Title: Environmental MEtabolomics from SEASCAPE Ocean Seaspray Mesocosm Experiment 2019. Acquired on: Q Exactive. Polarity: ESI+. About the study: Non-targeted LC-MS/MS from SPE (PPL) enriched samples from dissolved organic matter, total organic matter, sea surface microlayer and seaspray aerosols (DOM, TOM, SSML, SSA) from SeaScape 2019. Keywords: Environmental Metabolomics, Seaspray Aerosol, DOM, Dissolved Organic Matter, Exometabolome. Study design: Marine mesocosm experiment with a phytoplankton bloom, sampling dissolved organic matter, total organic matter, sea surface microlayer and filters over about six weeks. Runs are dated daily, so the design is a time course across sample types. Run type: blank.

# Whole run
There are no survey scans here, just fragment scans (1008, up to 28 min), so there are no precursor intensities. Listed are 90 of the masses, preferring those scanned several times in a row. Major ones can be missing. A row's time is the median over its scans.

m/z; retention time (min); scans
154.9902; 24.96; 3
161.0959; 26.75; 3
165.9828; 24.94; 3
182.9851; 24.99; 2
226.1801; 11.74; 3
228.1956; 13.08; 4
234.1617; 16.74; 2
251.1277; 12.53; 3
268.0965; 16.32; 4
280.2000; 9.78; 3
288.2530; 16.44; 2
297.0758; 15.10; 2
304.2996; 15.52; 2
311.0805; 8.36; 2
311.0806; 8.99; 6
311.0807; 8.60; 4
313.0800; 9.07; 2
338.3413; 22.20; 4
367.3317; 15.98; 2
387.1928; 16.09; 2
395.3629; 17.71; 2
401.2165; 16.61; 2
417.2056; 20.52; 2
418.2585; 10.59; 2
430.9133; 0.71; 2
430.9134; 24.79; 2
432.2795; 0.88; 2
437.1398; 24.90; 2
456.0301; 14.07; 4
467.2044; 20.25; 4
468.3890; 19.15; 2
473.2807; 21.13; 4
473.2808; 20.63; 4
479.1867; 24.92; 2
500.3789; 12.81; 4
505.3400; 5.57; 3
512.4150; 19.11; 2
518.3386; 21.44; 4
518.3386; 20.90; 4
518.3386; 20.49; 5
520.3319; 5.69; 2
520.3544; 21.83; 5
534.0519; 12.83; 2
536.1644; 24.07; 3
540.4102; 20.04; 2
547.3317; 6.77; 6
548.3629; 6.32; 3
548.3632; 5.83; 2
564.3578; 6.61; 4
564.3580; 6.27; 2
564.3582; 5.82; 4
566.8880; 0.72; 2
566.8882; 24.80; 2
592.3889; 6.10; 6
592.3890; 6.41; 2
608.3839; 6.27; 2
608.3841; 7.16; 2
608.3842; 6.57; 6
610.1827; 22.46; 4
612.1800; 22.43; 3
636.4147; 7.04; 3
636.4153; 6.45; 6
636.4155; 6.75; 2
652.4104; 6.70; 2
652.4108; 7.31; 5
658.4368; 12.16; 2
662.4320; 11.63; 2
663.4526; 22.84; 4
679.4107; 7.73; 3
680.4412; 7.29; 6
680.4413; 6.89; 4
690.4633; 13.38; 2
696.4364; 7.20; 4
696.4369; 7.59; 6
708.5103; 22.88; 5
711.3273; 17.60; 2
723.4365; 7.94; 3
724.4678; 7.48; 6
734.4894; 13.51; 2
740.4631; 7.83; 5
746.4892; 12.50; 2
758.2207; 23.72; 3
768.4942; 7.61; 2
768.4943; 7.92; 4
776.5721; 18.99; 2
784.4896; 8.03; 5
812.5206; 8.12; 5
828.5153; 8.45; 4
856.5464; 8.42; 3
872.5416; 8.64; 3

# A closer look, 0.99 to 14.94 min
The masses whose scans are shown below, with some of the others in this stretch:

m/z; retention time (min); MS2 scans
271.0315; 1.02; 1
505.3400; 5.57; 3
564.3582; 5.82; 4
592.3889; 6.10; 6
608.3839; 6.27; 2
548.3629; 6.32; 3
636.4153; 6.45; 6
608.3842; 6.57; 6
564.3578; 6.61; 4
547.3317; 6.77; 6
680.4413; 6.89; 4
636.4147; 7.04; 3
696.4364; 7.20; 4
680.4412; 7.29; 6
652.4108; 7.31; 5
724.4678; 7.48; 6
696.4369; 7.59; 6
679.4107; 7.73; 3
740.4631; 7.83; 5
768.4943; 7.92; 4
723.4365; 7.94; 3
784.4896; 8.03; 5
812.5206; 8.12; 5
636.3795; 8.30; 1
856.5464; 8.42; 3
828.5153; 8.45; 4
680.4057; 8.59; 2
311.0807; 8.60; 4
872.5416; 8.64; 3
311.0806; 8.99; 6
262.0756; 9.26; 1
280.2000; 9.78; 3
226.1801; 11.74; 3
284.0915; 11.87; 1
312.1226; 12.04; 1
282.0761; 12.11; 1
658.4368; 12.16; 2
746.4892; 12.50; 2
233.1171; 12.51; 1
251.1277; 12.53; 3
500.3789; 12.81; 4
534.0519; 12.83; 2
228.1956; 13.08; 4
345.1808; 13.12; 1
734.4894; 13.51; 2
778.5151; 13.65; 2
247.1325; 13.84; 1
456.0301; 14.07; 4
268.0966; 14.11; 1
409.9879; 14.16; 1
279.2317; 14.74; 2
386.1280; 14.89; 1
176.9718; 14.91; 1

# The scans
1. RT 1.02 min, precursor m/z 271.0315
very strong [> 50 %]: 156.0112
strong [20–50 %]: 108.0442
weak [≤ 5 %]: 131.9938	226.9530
Likely sulfamethizole, Cc1nnc(NS(=O)(=O)c2ccc(N)cc2)s1 (C9H10N4O2S2, [M+H]+). Estimated probability 0.90. Likely class: Benzene and substituted derivatives.
Possible structures for C9H10N4O2S2 [M+H]+ (probability): sulfamethizole, Cc1nnc(NS(=O)(=O)c2ccc(N)cc2)s1 0.90; not listed 0.10
Fragment ions: m/z 156.0112 C6H6NO2S+ from *S(=O)(=O)c1ccc(N)cc1; m/z 108.0442 C6H6NO+

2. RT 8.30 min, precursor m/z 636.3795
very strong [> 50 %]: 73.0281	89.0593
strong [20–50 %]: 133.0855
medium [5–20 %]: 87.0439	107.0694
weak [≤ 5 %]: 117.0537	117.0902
Ion C27H58NO15+, likely [M+NH4]+ of C27H54O15; structure open. Estimated probability 0.98. Likely class: Carboxylic acids and derivatives.
Possible structures for C27H54O15 [M+NH4]+ (probability): O=C(O)CCOCCOCCOCCOCCOCCOCCOCCOCCOCCOCCOCCOCCO 0.16; O=COCCOCCOCCOCCOCCOCCOCCOCCOCCOCCOCCOCCOCCO (in silico) 0.11; COC(=O)COCCOCCOCCOCCOCCOCCOCCOCCOCCOCCOCCOCCO 0.07; not listed 0.66
Fragment ions: m/z 133.0855 C6H13O3+; m/z 117.0902 C6H13O2+; m/z 117.0537 C5H9O3+; m/z 107.0694 C4H11O3+; m/z 89.0593 C4H9O2+; m/z 87.0439 C4H7O2+; m/z 73.0281 C3H5O2+

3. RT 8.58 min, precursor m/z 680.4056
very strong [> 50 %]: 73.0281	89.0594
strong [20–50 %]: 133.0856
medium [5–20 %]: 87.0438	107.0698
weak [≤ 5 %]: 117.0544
Ion C29H62NO16+, likely [M+NH4]+ of C29H58O16; structure open. Estimated probability 0.90. Likely class: Carboxylic acids and derivatives.
Possible structures for C29H58O16 [M+NH4]+ (probability): O=COCCOCCOCCOCCOCCOCCOCCOCCOCCOCCOCCOCCOCCOCCO (in silico) 0.18; O=C(O)CCOCCOCCOCCOCCOCCOCCOCCOCCOCCOCCOCCOCCOCCO 0.07; COC(=O)COCCOCCOCCOCCOCCOCCOCCOCCOCCOCCOCCOCCOCCO 0.04; not listed 0.71
Fragment ions: m/z 133.0856 C6H13O3+; m/z 117.0544 C5H9O3+; m/z 107.0698 C4H11O3+; m/z 89.0594 C4H9O2+; m/z 87.0438 C4H7O2+; m/z 73.0281 C3H5O2+

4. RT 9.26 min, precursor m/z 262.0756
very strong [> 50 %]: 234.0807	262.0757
Mass differences fit CO to 234.0807. Formula: undetermined. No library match.

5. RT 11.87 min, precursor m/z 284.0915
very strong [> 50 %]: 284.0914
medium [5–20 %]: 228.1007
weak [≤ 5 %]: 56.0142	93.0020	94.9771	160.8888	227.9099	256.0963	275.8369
Best ion formula, uncertain: C16H14NO4+. Estimated probability 0.75.
Possible structures (probability): COc1cccc(N2CC34C=CC(O3)C(C(=O)O)C4C2=O)c1 as [M+H-H2O]+ 0.11; COc1ccc(N2CC34C=CC(O3)C(C(=O)O)C4C2=O)cc1 as [M+H-H2O]+ 0.07; 6-methoxy-2-(2-methoxyphenyl)-1-oxidoindol-1-ium-3-one, COc1ccc2c(c1)[N+]([O-])=C(c1ccccc1OC)C2=O as [M+H]+ 0.05; 6-methoxy-2-(3-methoxyphenyl)-1-oxidoindol-1-ium-3-one, COc1cccc(C2=[N+]([O-])c3cc(OC)ccc3C2=O)c1 as [M+H]+ 0.04; not listed 0.73
Fragment ions: m/z 284.0914 C16H14NO4+ (precursor); m/z 256.0963 C15H14NO3+; m/z 228.1007 C14H14NO2+

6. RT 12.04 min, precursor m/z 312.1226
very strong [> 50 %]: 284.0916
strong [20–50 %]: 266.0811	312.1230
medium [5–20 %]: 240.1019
The ion is C18H18NO4+. Estimated probability 1.00.
Fragment ions: m/z 312.1230 C18H18NO4+ (precursor); m/z 284.0916 C16H14NO4+; m/z 266.0811 C16H12NO3+; m/z 240.1019 C15H14NO2+

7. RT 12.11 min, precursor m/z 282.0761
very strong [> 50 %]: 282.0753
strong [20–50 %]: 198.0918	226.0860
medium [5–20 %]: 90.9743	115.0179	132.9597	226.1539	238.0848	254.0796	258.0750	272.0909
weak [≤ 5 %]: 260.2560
Best ion formula, uncertain: C16H12NO4+. Estimated probability 0.71.
Fragment ions: m/z 282.0753 C16H12NO4+ (precursor); m/z 238.0848 C15H12NO2+; m/z 226.0860 C14H12NO2+; m/z 198.0918 C13H12NO+

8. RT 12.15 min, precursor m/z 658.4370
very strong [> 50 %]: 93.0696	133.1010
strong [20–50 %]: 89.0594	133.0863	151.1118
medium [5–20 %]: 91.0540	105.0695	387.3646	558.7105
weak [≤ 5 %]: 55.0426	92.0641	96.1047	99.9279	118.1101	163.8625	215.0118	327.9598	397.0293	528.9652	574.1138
Tentative formulas, best first: C31H64NO13+ 0.58. If right, neutral C31H60O13, [M+NH4]+. Under C31H64NO13+: assigned product ions: 151.1118 C10H15O+, 133.1010 C10H13+, 133.0863 C6H13O3+, 105.0695 C8H9+, 93.0696 C7H9+, 91.0540 C7H7+, 89.0594 C4H9O2+. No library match.

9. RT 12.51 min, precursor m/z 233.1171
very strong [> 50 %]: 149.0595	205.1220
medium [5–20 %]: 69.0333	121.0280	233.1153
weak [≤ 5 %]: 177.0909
The ion is C14H17O3+. Estimated probability 1.00. Likely class: Organooxygen compounds.
Fragment ions: m/z 233.1153 C14H17O3+ (precursor); m/z 205.1220 C13H17O2+; m/z 149.0595 C9H9O2+; m/z 121.0280 C7H5O2+; m/z 69.0333 C4H5O+

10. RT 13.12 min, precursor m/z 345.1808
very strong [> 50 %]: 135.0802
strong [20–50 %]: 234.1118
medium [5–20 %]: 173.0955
The ion is C19H25N2O4+. Estimated probability 0.97.
Fragment ions: m/z 234.1118 C13H16NO3+; m/z 173.0955 C12H13O+; m/z 135.0802 C9H11O+

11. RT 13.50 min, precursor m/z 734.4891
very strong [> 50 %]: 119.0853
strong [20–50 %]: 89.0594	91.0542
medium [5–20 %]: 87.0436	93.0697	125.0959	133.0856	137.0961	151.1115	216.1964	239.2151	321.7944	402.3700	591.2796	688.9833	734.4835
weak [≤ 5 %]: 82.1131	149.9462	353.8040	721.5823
Low-mass fragments fit 151.1115 C10H15O+, 137.0961 C9H13O+, 133.0856 C6H13O3+, 125.0959 C8H13O+, 119.0853 C9H11+, 93.0697 C7H9+, 91.0542 C7H7+, 89.0594 C4H9O2+, 87.0436 C4H7O2+. Often a marker: 91.0542 (benzyl or tropylium), 89.0594 (polyethylene glycol unit); isomers are possible. Tentative formulas, best first: C34H72NO15+ 0.47. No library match.

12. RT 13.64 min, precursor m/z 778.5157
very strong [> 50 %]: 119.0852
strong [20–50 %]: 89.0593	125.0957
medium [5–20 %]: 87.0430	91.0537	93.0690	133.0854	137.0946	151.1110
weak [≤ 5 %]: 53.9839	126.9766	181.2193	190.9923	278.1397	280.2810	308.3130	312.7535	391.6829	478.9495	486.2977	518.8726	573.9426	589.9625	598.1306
Low-mass fragments fit 151.1110 C10H15O+, 133.0854 C6H13O3+, 125.0957 C8H13O+, 119.0852 C9H11+, 91.0537 C7H7+, 89.0593 C4H9O2+. Often a marker: 133.0854 (polyethylene glycol unit), 91.0537 (benzyl or tropylium), 89.0593 (polyethylene glycol unit); isomers are possible. Formula: undetermined. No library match.

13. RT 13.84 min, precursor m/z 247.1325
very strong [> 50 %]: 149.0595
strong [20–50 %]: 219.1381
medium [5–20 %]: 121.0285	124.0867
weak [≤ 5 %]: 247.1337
Tentatively 5-(4-ethoxyphenyl)-3,3-dimethyl-5-oxopentanoic acid, CCOc1ccc(C(=O)CC(C)(C)CC(=O)O)cc1 (C15H20O4, [M+H-H2O]+). Estimated probability 0.50. Likely class: Organooxygen compounds.
Possible structures for C15H20O4 [M+H-H2O]+ (probability): 5-(4-ethoxyphenyl)-3,3-dimethyl-5-oxopentanoic acid, CCOc1ccc(C(=O)CC(C)(C)CC(=O)O)cc1 0.50; not listed 0.50
Fragment ions: m/z 247.1337 C15H19O3+ (precursor); m/z 219.1381 C14H19O2+; m/z 149.0595 C9H9O2+; m/z 121.0285 C7H5O2+

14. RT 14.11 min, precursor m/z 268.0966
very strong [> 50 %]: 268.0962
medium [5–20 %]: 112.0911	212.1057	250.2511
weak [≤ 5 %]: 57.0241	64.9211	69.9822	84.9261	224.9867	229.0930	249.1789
Best ion formula, uncertain: C16H14NO3+.

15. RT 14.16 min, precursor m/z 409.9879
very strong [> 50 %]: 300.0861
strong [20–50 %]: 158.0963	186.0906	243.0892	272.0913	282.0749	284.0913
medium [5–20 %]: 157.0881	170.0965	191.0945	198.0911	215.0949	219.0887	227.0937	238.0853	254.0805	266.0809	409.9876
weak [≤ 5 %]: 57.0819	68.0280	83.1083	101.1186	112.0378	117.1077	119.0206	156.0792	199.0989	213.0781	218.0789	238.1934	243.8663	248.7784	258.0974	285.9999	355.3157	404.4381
Low-mass fragments fit 170.0965 C12H12N+, 158.0963 C11H12N+. Formula: undetermined. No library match.

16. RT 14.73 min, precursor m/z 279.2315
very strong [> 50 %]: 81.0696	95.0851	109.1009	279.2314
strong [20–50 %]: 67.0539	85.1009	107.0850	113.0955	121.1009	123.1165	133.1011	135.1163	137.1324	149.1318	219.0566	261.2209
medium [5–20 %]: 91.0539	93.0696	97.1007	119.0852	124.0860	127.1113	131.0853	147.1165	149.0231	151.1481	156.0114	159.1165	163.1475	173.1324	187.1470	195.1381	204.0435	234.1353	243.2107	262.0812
The ion is C18H31O2+. Estimated probability 1.00.
Fragment ions: m/z 279.2314 C18H31O2+ (precursor); m/z 261.2209 C18H29O+; m/z 243.2107 C18H27+; m/z 195.1381 C12H19O2+; m/z 163.1475 C12H19+; m/z 151.1481 C11H19+; m/z 149.1318 C11H17+; m/z 147.1165 C11H15+; m/z 137.1324 C10H17+; m/z 135.1163 C10H15+; m/z 133.1011 C10H13+; m/z 131.0853 C10H11+; m/z 127.1113 C8H15O+; m/z 123.1165 C9H15+; m/z 121.1009 C9H13+; m/z 119.0852 C9H11+; m/z 113.0955 C7H13O+; m/z 109.1009 C8H13+; m/z 107.0850 C8H11+; m/z 97.1007 C7H13+; m/z 95.0851 C7H11+; m/z 93.0696 C7H9+; m/z 91.0539 C7H7+; m/z 85.1009 C6H13+; m/z 81.0696 C6H9+; m/z 67.0539 C5H7+

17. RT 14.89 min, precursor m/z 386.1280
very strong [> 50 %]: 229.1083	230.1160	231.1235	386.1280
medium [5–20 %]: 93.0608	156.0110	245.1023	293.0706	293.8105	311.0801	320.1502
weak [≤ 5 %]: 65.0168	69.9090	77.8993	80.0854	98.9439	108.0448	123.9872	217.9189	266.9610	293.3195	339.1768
Ion C18H20N5O3S+, likely [M+H]+ of C18H19N5O3S; structure open. Estimated probability 0.97. Likely class: Benzene and substituted derivatives.
Possible structures for C18H19N5O3S [M+H]+ (probability): Nc1ccc(S(=O)(=O)Nc2nc3ccccc3nc2N2CCOCC2)cc1 0.11; not listed 0.89
Fragment ions: m/z 386.1280 C18H20N5O3S+ (precursor); m/z 320.1502 C18H18N5O+; m/z 293.0706 C12H13N4O3S+; m/z 245.1023 C12H13N4O2+; m/z 231.1235 C12H15N4O+; m/z 230.1160 C12H14N4O+•; m/z 229.1083 C12H13N4O+; m/z 156.0110 C6H6NO2S+; m/z 108.0448 C6H6NO+

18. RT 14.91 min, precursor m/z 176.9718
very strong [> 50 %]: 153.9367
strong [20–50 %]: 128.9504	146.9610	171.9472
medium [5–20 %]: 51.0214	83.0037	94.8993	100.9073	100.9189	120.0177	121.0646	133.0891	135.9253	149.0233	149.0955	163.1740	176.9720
Likely inorganic or metal-containing ion. Estimated probability 0.80.

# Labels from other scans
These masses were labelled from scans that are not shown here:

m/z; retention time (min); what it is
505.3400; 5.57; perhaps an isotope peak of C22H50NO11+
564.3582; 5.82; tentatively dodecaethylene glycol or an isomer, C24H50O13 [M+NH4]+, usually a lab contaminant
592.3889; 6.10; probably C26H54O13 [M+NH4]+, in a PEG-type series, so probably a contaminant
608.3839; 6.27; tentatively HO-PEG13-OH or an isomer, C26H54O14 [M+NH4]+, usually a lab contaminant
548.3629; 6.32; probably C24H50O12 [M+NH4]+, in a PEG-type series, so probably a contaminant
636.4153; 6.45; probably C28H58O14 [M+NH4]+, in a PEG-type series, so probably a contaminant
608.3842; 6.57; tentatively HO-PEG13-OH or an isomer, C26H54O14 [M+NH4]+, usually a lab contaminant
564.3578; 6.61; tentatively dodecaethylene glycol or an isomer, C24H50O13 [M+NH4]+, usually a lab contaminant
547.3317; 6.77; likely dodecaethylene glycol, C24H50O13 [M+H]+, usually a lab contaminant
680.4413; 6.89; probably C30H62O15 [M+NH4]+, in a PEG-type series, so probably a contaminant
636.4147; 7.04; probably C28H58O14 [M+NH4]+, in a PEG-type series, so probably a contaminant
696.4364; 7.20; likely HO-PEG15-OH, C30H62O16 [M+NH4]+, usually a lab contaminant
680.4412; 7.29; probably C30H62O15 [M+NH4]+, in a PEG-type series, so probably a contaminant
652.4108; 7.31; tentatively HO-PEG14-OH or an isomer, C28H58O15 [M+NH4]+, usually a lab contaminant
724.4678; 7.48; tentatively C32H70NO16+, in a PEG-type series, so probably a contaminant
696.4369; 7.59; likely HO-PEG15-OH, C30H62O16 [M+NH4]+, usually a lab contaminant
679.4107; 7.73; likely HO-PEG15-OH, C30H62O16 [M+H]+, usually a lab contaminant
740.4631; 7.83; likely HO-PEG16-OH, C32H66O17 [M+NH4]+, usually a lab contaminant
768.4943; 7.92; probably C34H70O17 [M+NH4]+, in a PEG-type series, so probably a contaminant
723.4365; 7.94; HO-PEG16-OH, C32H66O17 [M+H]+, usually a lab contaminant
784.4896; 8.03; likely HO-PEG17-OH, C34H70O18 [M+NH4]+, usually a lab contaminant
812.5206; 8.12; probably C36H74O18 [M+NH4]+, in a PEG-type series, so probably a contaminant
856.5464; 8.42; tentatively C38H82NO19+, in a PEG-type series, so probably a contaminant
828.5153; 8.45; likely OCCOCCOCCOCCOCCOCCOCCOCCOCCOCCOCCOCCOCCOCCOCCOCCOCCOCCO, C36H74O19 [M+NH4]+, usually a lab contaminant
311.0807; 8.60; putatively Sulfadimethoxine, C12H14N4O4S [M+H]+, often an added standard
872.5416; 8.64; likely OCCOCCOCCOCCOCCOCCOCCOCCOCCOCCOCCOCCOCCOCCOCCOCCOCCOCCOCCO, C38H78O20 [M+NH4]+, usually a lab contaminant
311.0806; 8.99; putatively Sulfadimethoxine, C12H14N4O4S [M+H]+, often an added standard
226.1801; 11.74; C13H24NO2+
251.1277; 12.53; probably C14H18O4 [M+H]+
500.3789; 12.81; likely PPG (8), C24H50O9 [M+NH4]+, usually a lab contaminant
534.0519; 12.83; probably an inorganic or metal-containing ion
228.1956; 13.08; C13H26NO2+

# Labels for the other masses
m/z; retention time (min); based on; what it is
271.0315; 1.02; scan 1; likely sulfamethizole, C9H10N4O2S2 [M+H]+, often an added standard
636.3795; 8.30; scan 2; probably C27H54O15 [M+NH4]+, in a PEG-type series, so probably a contaminant
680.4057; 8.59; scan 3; probably C29H58O16 [M+NH4]+, in a PEG-type series, so probably a contaminant
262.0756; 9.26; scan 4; unassigned
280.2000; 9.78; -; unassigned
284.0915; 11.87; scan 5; tentatively C16H14NO4+
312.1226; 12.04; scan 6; C18H18NO4+
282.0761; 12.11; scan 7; tentatively C16H12NO4+
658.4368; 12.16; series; likely an ethoxylated polymer, in a series 44.026 Da apart in neutral mass
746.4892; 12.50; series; likely an ethoxylated polymer, in a series 44.026 Da apart in neutral mass
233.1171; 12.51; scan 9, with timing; probably [M+H-H2O]+ of the molecule that gives 251.1277 (C14H18O4)
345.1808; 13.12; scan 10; C19H25N2O4+
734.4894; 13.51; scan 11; unassigned
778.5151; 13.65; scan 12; unassigned
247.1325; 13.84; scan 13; tentatively 5-(4-ethoxyphenyl)-3,3-dimethyl-5-oxopentanoic acid, C15H20O4 [M+H-H2O]+
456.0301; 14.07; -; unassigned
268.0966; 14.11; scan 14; tentatively C16H14NO3+
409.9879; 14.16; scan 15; unassigned
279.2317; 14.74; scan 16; C18H31O2+
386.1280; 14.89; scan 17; probably C18H19N5O3S [M+H]+
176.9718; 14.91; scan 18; probably an inorganic or metal-containing ion

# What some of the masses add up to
- At 12.53 min, 2 masses probably come from one molecule, C14H18O4: 251.1277 [M+H]+ and 233.1171 [M+H-H2O]+.